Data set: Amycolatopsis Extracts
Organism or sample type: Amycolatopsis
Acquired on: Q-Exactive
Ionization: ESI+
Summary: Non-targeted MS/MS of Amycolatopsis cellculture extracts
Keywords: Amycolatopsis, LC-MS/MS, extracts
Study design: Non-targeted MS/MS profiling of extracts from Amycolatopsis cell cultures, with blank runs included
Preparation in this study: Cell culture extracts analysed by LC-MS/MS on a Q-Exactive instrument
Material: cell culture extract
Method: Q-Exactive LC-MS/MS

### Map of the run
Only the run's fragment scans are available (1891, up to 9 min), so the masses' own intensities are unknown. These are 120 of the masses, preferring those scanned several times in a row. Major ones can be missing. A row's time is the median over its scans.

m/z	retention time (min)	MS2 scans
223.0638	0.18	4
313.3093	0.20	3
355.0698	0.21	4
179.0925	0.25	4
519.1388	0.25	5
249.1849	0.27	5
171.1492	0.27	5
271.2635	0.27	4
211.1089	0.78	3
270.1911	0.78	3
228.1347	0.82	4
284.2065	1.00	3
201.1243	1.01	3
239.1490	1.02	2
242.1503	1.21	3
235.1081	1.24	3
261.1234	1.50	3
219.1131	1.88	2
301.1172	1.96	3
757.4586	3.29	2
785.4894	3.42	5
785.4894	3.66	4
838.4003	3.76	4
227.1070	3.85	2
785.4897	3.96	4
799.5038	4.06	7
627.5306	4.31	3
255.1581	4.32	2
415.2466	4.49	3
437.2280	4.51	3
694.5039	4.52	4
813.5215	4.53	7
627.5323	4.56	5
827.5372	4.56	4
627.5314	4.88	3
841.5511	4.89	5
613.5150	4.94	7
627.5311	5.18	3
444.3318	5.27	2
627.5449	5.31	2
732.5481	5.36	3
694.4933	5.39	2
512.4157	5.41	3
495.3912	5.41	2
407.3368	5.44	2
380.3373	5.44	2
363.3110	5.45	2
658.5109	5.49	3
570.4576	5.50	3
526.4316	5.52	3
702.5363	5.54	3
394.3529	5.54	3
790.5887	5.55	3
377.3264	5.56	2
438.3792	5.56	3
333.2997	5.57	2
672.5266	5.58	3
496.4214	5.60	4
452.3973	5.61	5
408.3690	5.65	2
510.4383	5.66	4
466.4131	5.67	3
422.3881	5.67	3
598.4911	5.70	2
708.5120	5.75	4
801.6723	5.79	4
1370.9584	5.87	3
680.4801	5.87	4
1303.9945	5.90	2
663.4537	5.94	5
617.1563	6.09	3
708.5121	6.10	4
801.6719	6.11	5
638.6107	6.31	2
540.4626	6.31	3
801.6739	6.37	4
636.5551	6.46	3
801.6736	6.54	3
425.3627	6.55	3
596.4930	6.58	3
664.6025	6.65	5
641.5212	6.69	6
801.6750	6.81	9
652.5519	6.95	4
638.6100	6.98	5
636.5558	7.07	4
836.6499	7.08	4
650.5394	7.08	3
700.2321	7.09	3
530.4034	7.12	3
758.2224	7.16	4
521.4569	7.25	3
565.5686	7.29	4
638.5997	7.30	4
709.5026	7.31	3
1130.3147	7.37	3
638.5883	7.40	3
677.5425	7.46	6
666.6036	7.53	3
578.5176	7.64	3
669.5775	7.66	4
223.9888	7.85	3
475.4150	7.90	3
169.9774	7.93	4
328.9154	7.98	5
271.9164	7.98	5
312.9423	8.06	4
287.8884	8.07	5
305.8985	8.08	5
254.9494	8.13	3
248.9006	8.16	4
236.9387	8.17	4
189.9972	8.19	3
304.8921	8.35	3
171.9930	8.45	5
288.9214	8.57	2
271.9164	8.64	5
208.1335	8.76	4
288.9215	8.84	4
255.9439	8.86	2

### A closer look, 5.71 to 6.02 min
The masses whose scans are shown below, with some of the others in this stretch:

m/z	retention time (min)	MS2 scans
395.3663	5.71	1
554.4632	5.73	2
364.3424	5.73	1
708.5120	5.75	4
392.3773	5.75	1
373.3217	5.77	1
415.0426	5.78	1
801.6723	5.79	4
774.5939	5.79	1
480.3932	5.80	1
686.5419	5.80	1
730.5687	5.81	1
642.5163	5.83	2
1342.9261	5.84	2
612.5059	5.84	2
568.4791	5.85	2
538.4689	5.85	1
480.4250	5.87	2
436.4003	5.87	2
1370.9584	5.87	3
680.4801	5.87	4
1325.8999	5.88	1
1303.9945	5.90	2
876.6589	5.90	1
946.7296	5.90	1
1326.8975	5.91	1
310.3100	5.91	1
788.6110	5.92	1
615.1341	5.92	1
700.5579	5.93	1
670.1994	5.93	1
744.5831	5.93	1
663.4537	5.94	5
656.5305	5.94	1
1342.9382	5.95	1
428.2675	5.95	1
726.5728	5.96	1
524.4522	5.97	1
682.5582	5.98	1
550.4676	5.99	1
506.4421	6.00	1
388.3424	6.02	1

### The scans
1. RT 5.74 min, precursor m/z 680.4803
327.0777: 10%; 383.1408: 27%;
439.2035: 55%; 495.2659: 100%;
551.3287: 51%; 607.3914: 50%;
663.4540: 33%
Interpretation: Likely Tris(2,4-di-tert-butylphenyl)phosphate, CC(C)(C)c1ccc(OP(=O)(Oc2ccc(C(C)(C)C)cc2C(C)(C)C)Oc2ccc(C(C)(C)C)cc2C(C)(C)C)c(C(C)(C)C)c1 (C42H63O4P, [M+NH4]+). Class: Organic phosphoric acids and derivatives.
Candidates for C42H63O4P [M+NH4]+, with the chance of each:
Tris(2,4-di-tert-butylphenyl)phosphate, CC(C)(C)c1ccc(OP(=O)(Oc2ccc(C(C)(C)C)cc2C(C)(C)C)Oc2ccc(C(C)(C)C)cc2C(C)(C)C)c(C(C)(C)C)c1 (84%)
none of these (16%)
Peak formulas, by exact mass:
327.0777 C18H16O4P+
383.1408 C22H24O4P+
439.2035 C26H32O4P+
495.2659 C30H40O4P+
551.3287 C34H48O4P+
607.3914 C38H56O4P+
663.4540 C42H64O4P+

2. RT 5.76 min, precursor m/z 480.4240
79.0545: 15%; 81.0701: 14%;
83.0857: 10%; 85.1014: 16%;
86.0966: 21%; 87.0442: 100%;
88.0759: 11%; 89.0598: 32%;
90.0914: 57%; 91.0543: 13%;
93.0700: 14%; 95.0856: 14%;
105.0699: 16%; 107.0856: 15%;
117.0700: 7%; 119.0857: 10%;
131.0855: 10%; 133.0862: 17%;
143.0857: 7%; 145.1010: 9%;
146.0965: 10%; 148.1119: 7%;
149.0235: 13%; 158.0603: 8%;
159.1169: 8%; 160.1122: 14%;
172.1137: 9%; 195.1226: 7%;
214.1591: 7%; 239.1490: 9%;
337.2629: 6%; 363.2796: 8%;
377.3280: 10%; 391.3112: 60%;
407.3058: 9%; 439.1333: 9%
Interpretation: Tentative composition C26H58NO6+. This scan alone may not settle the call.
Peak formulas, by exact mass:
79.0545 C6H7+
81.0701 C6H9+
83.0857 C6H11+
85.1014 C6H13+
87.0442 C4H7O2+
91.0543 C7H7+
93.0700 C7H9+
95.0856 C7H11+
105.0699 C8H9+
107.0856 C8H11+
117.0700 C9H9+
119.0857 C9H11+
131.0855 C10H11+
143.0857 C11H11+
145.1010 C11H13+
159.1169 C12H15+
160.1122 C11H14N+
195.1226 C8H19O5+
239.1490 C10H23O6+
377.3280 C21H45O5+

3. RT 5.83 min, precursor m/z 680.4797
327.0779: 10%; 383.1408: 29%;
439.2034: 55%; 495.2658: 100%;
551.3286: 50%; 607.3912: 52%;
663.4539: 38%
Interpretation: Likely Tris(2,4-di-tert-butylphenyl)phosphate, CC(C)(C)c1ccc(OP(=O)(Oc2ccc(C(C)(C)C)cc2C(C)(C)C)Oc2ccc(C(C)(C)C)cc2C(C)(C)C)c(C(C)(C)C)c1 (C42H63O4P, [M+NH4]+). Class: Organic phosphoric acids and derivatives.
Candidates for C42H63O4P [M+NH4]+, with the chance of each:
Tris(2,4-di-tert-butylphenyl)phosphate, CC(C)(C)c1ccc(OP(=O)(Oc2ccc(C(C)(C)C)cc2C(C)(C)C)Oc2ccc(C(C)(C)C)cc2C(C)(C)C)c(C(C)(C)C)c1 (84%)
none of these (16%)
Peak formulas, by exact mass:
327.0779 C18H16O4P+
383.1408 C22H24O4P+
439.2034 C26H32O4P+
495.2658 C30H40O4P+
551.3286 C34H48O4P+
607.3912 C38H56O4P+
663.4539 C42H64O4P+

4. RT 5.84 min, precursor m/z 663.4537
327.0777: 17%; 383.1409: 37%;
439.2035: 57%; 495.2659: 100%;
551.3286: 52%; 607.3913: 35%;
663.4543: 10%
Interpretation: Comes out with scan 1, and the two masses fit one molecule, C42H63O4P, as [M+NH4]+ there and [M+H]+ here. C42H63O4P, seen as [M+H]+. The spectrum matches Tris(2,4-di-tert-butylphenyl)phosphate, CC(C)(C)c1ccc(OP(=O)(Oc2ccc(C(C)(C)C)cc2C(C)(C)C)Oc2ccc(C(C)(C)C)cc2C(C)(C)C)c(C(C)(C)C)c1 (MSI level 2). Compound class: Organic acids and derivatives / Organic phosphoric acids and derivatives.
Peak formulas, by exact mass:
383.1409 C22H24O4P+
439.2035 C26H32O4P+
495.2659 C30H40O4P+
551.3286 C34H48O4P+
607.3913 C38H56O4P+
663.4543 C42H64O4P+ (precursor)

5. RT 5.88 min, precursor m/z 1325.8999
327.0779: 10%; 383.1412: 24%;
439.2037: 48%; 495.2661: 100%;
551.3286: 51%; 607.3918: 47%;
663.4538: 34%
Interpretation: Comes out with scan 1, and together they fit one molecule, C42H63O4P, as [M+NH4]+ there and [2M+H]+ here. Likely Tris(2,4-di-tert-butylphenyl)phosphate, CC(C)(C)c1ccc(OP(=O)(Oc2ccc(C(C)(C)C)cc2C(C)(C)C)Oc2ccc(C(C)(C)C)cc2C(C)(C)C)c(C(C)(C)C)c1 (C42H63O4P, [2M+H]+). This ion alone may not settle the call.
Peak formulas, by exact mass:
327.0779 C18H16O4P+
383.1412 C22H24O4P+

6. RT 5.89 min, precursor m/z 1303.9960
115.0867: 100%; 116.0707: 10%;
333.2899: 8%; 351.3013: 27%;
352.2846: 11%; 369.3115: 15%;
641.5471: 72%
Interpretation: By mass alone: 116.0707 C5H10NO2+, 115.0867 C5H11N2O+.

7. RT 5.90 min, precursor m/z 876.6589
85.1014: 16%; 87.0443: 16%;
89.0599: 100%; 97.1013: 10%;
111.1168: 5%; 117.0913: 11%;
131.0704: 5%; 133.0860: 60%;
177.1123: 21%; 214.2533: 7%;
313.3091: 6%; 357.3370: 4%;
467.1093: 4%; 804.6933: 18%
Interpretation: [M+NH4]+ of C44H90O15; a weak lead is CCCCCCCCCCCCCCCCOCCOCCOCCOCCOCCOCCOCCOCCOCCOCCOCCOCCOCCOCCO or something close to it.
Candidates for C44H90O15 [M+NH4]+, with the chance of each:
CCCCCCCCCCCCCCCCOCCOCCOCCOCCOCCOCCOCCOCCOCCOCCOCCOCCOCCOCCO (43%)
none of these (57%)
Peak formulas, by exact mass:
85.1014 C6H13+
87.0443 C4H7O2+
89.0599 C4H9O2+
97.1013 C7H13+
111.1168 C8H15+
117.0913 C6H13O2+
131.0704 C6H11O3+
133.0860 C6H13O3+
177.1123 C8H17O4+
214.2533 C14H32N+
313.3091 C20H41O2+
357.3370 C22H45O3+

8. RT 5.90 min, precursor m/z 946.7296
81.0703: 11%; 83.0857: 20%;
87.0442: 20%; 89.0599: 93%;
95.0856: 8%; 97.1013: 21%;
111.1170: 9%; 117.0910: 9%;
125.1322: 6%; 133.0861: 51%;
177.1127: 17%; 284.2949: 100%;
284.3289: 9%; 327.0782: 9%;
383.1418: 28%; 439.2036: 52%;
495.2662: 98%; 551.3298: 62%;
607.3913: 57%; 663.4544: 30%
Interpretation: By mass alone: 133.0861 C6H13O3+, 125.1322 C9H17+, 111.1170 C8H15+, 97.1013 C7H13+, 95.0856 C7H11+, 89.0599 C4H9O2+, 87.0442 C4H7O2+, 83.0857 C6H11+, 81.0703 C6H9+. Commonly read as 133.0861 (polyethylene glycol unit), 89.0599 (polyethylene glycol unit), though other structures fit.

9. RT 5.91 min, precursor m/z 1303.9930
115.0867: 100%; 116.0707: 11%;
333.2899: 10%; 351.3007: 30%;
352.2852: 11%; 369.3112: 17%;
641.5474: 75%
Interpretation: By mass alone: 116.0707 C5H10NO2+, 115.0867 C5H11N2O+.

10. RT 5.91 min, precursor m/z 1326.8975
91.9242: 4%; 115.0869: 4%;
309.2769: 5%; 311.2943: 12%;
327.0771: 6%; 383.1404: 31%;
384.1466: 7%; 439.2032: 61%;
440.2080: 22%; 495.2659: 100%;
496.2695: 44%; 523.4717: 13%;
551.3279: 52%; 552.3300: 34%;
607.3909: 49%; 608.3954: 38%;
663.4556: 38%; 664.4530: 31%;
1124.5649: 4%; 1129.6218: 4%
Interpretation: Tentative composition C72H128NO20+. This ion alone may not settle the call.

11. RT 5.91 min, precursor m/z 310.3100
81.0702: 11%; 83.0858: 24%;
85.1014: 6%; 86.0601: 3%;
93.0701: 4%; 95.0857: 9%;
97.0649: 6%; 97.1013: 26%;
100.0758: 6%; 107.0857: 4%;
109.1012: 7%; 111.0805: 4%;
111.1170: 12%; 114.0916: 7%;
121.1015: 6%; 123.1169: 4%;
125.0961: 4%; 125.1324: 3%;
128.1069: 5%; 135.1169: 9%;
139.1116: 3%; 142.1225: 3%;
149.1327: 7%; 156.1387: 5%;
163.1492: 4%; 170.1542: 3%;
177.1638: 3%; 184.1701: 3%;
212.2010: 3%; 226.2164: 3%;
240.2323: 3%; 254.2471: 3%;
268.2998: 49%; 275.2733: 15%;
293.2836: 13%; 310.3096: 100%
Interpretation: Tentative composition C20H40NO+. May be an in-source fragment.
Peak formulas, by exact mass:
81.0702 C6H9+
83.0858 C6H11+
85.1014 C6H13+
86.0601 C4H8NO+
93.0701 C7H9+
95.0857 C7H11+
97.0649 C6H9O+
97.1013 C7H13+
100.0758 C5H10NO+
107.0857 C8H11+
109.1012 C8H13+
111.0805 C7H11O+
111.1170 C8H15+
114.0916 C6H12NO+
121.1015 C9H13+
123.1169 C9H15+
125.0961 C8H13O+
125.1324 C9H17+
128.1069 C7H14NO+
135.1169 C10H15+
139.1116 C9H15O+
142.1225 C8H16NO+
149.1327 C11H17+
156.1387 C9H18NO+
163.1492 C12H19+
170.1542 C10H20NO+
184.1701 C11H22NO+
212.2010 C13H26NO+
226.2164 C14H28NO+
240.2323 C15H30NO+
254.2471 C16H32NO+
268.2998 C18H38N+
275.2733 C20H35+
293.2836 C20H37O+
310.3096 C20H40NO+ (precursor)

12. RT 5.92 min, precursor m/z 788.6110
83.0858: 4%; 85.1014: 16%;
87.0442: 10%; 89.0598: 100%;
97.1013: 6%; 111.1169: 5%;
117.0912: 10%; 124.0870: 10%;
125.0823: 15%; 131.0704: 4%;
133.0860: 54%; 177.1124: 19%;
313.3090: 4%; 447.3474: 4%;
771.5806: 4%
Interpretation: [M+NH4]+ of C40H82O13; a weak lead is CCCCCCCCCCCCCCCCOCCOCCOCCOCCOCCOCCOCCOCCOCCOCCOCCOCCO or something close to it. Class: Organooxygen compounds.
Candidates for C40H82O13 [M+NH4]+, with the chance of each:
CCCCCCCCCCCCCCCCOCCOCCOCCOCCOCCOCCOCCOCCOCCOCCOCCOCCO (38%)
CCCCCCCCC(CCCCCC)COCCOCCOCCOCCOCCOCCOCCOCCOCCOCCOCCOCCO (5%)
CCCCCCCCCCCCC(CC)COCCOCCOCCOCCOCCOCCOCCOCCOCCOCCOCCOCCO (4%)
none of these (53%)
Peak formulas, by exact mass:
83.0858 C6H11+
85.1014 C6H13+
87.0442 C4H7O2+
89.0598 C4H9O2+
97.1013 C7H13+
111.1169 C8H15+
117.0912 C6H13O2+
131.0704 C6H11O3+
133.0860 C6H13O3+
177.1124 C8H17O4+
313.3090 C20H41O2+
771.5806 C40H83O13+

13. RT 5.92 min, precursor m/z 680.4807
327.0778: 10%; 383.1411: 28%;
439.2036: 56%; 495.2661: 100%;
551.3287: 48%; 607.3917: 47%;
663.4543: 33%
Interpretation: Likely Tris(2,4-di-tert-butylphenyl)phosphate, CC(C)(C)c1ccc(OP(=O)(Oc2ccc(C(C)(C)C)cc2C(C)(C)C)Oc2ccc(C(C)(C)C)cc2C(C)(C)C)c(C(C)(C)C)c1 (C42H63O4P, [M+NH4]+). Class: Organic phosphoric acids and derivatives.
Candidates for C42H63O4P [M+NH4]+, with the chance of each:
Tris(2,4-di-tert-butylphenyl)phosphate, CC(C)(C)c1ccc(OP(=O)(Oc2ccc(C(C)(C)C)cc2C(C)(C)C)Oc2ccc(C(C)(C)C)cc2C(C)(C)C)c(C(C)(C)C)c1 (84%)
none of these (16%)
Peak formulas, by exact mass:
327.0778 C18H16O4P+
383.1411 C22H24O4P+
439.2036 C26H32O4P+
495.2661 C30H40O4P+
551.3287 C34H48O4P+
607.3917 C38H56O4P+
663.4543 C42H64O4P+

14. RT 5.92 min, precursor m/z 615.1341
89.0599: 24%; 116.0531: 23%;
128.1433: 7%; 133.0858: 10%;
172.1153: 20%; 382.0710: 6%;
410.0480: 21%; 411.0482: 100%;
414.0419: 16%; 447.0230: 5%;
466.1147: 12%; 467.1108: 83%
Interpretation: By mass alone: 128.1433 C8H18N+, 89.0599 C4H9O2+. Commonly read as 89.0599 (polyethylene glycol unit), though other structures fit.

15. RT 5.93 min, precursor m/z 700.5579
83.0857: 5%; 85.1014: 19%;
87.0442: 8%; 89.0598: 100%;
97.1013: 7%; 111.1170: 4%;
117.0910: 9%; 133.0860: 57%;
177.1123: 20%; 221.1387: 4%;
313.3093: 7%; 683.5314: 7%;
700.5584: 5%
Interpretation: [M+NH4]+ of C36H74O11; a weak lead is CCCCCCCCCCCCCCCCOCCOCCOCCOCCOCCOCCOCCOCCOCCOCCO or something close to it.
Peak formulas, by exact mass:
83.0857 C6H11+
85.1014 C6H13+
87.0442 C4H7O2+
89.0598 C4H9O2+
97.1013 C7H13+
111.1170 C8H15+
117.0910 C6H13O2+
133.0860 C6H13O3+
177.1123 C8H17O4+
221.1387 C10H21O5+
313.3093 C20H41O2+
683.5314 C36H75O11+
700.5584 C36H78NO11+ (precursor)

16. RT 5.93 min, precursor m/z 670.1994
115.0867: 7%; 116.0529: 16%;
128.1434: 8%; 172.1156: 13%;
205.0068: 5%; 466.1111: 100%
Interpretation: By mass alone: 128.1434 C8H18N+, 115.0867 C5H11N2O+.

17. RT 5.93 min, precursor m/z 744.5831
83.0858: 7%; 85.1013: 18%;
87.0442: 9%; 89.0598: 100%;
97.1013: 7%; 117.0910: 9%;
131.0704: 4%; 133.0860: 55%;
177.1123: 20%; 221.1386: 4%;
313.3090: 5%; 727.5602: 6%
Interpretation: [M+NH4]+ of C38H78O12; a weak lead is CCCCCCCCCCCCCCCCOCCOCCOCCOCCOCCOCCOCCOCCOCCOCCOCCO or something close to it.
Peak formulas, by exact mass:
83.0858 C6H11+
85.1013 C6H13+
87.0442 C4H7O2+
89.0598 C4H9O2+
97.1013 C7H13+
117.0910 C6H13O2+
131.0704 C6H11O3+
133.0860 C6H13O3+
177.1123 C8H17O4+
221.1386 C10H21O5+
313.3090 C20H41O2+
727.5602 C38H79O12+

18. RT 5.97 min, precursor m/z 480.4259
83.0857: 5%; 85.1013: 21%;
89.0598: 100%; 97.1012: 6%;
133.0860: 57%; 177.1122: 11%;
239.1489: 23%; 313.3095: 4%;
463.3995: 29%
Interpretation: [M+NH4]+ of C26H54O6; a weak lead is 2-[2-[2-[2-(2-hexadecoxyethoxy)ethoxy]ethoxy]ethoxy]ethanol, CCCCCCCCCCCCCCCCOCCOCCOCCOCCOCCO or something close to it.
Peak formulas, by exact mass:
83.0857 C6H11+
85.1013 C6H13+
97.1012 C7H13+
239.1489 C10H23O6+
463.3995 C26H55O6+

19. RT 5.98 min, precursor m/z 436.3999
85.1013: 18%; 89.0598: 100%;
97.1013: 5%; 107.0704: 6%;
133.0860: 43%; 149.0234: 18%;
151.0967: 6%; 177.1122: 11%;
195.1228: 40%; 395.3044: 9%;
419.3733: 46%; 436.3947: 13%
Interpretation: Likely 2-[2-[2-(2-hexadecoxyethoxy)ethoxy]ethoxy]ethanol, CCCCCCCCCCCCCCCCOCCOCCOCCOCCO or a close isomer (C24H50O5, [M+NH4]+).
Peak formulas, by exact mass:
85.1013 C6H13+
97.1013 C7H13+
107.0704 C4H11O3+
151.0967 C6H15O4+
195.1228 C8H19O5+
419.3733 C24H51O5+

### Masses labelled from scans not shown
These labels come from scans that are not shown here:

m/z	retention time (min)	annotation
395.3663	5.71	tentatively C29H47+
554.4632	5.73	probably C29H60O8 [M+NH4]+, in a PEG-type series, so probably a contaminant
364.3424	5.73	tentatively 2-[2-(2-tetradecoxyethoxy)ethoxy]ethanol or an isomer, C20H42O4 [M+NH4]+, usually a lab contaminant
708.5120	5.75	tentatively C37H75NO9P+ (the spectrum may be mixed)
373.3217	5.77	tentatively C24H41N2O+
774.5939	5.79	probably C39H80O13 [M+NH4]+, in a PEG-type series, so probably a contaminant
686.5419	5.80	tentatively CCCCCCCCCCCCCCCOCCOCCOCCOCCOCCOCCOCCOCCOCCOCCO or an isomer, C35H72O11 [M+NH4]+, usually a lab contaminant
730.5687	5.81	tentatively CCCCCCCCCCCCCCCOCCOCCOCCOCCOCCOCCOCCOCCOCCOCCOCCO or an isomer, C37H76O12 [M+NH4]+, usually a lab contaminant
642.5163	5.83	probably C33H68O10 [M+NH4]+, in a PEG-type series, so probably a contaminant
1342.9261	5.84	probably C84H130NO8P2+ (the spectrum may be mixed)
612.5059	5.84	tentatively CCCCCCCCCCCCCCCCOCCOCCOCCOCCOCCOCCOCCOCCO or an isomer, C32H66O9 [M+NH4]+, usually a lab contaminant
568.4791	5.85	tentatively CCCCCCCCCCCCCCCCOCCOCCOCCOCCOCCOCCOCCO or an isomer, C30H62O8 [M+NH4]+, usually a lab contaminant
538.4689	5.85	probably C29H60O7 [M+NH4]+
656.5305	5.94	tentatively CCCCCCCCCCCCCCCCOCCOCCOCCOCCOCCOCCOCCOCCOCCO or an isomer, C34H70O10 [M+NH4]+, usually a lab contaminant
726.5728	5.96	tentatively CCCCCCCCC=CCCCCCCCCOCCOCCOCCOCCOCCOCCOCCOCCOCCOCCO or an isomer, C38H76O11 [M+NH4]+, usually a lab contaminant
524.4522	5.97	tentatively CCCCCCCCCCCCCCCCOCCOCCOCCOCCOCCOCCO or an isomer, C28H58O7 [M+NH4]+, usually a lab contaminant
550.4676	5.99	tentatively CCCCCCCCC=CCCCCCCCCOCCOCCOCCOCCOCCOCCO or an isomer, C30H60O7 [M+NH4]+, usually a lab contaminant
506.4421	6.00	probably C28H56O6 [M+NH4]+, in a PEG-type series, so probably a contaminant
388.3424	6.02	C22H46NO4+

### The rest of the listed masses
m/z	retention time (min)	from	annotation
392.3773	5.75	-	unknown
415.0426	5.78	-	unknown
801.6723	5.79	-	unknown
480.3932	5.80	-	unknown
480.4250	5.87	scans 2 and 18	tentatively 2-[2-[2-[2-(2-hexadecoxyethoxy)ethoxy]ethoxy]ethoxy]ethanol or an isomer, C26H54O6 [M+NH4]+, usually a lab contaminant
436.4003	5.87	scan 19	likely 2-[2-[2-(2-hexadecoxyethoxy)ethoxy]ethoxy]ethanol or an isomer, C24H50O5 [M+NH4]+, usually a lab contaminant
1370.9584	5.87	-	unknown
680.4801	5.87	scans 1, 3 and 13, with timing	probably [M+NH4]+ of the molecule that gives 663.4537 (putatively Tris(2,4-di-tert-butylphenyl)phosphate), usually a lab contaminant
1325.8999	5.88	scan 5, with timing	probably [2M+H]+ of the molecule that gives 663.4537 (putatively Tris(2,4-di-tert-butylphenyl)phosphate), usually a lab contaminant
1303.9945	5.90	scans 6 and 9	unknown
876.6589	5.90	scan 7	tentatively CCCCCCCCCCCCCCCCOCCOCCOCCOCCOCCOCCOCCOCCOCCOCCOCCOCCOCCOCCO or an isomer, C44H90O15 [M+NH4]+, usually a lab contaminant
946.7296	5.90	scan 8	unknown
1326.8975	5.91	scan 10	tentatively C72H128NO20+
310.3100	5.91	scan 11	tentatively C20H40NO+
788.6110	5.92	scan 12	tentatively CCCCCCCCCCCCCCCCOCCOCCOCCOCCOCCOCCOCCOCCOCCOCCOCCOCCO or an isomer, C40H82O13 [M+NH4]+, usually a lab contaminant
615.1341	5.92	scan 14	unknown
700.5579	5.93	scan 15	tentatively CCCCCCCCCCCCCCCCOCCOCCOCCOCCOCCOCCOCCOCCOCCOCCO or an isomer, C36H74O11 [M+NH4]+, usually a lab contaminant
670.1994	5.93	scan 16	unknown
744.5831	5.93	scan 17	tentatively CCCCCCCCCCCCCCCCOCCOCCOCCOCCOCCOCCOCCOCCOCCOCCOCCO or an isomer, C38H78O12 [M+NH4]+, usually a lab contaminant
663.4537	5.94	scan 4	putatively Tris(2,4-di-tert-butylphenyl)phosphate, C42H63O4P [M+H]+, usually a lab contaminant
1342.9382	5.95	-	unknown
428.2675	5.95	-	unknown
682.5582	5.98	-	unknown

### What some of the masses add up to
- At 5.94 min, 3 masses probably come from one molecule, putatively Tris(2,4-di-tert-butylphenyl)phosphate (C42H63O4P), usually a lab contaminant: 663.4537 [M+H]+, 680.4801 [M+NH4]+ and 1325.8999 [2M+H]+.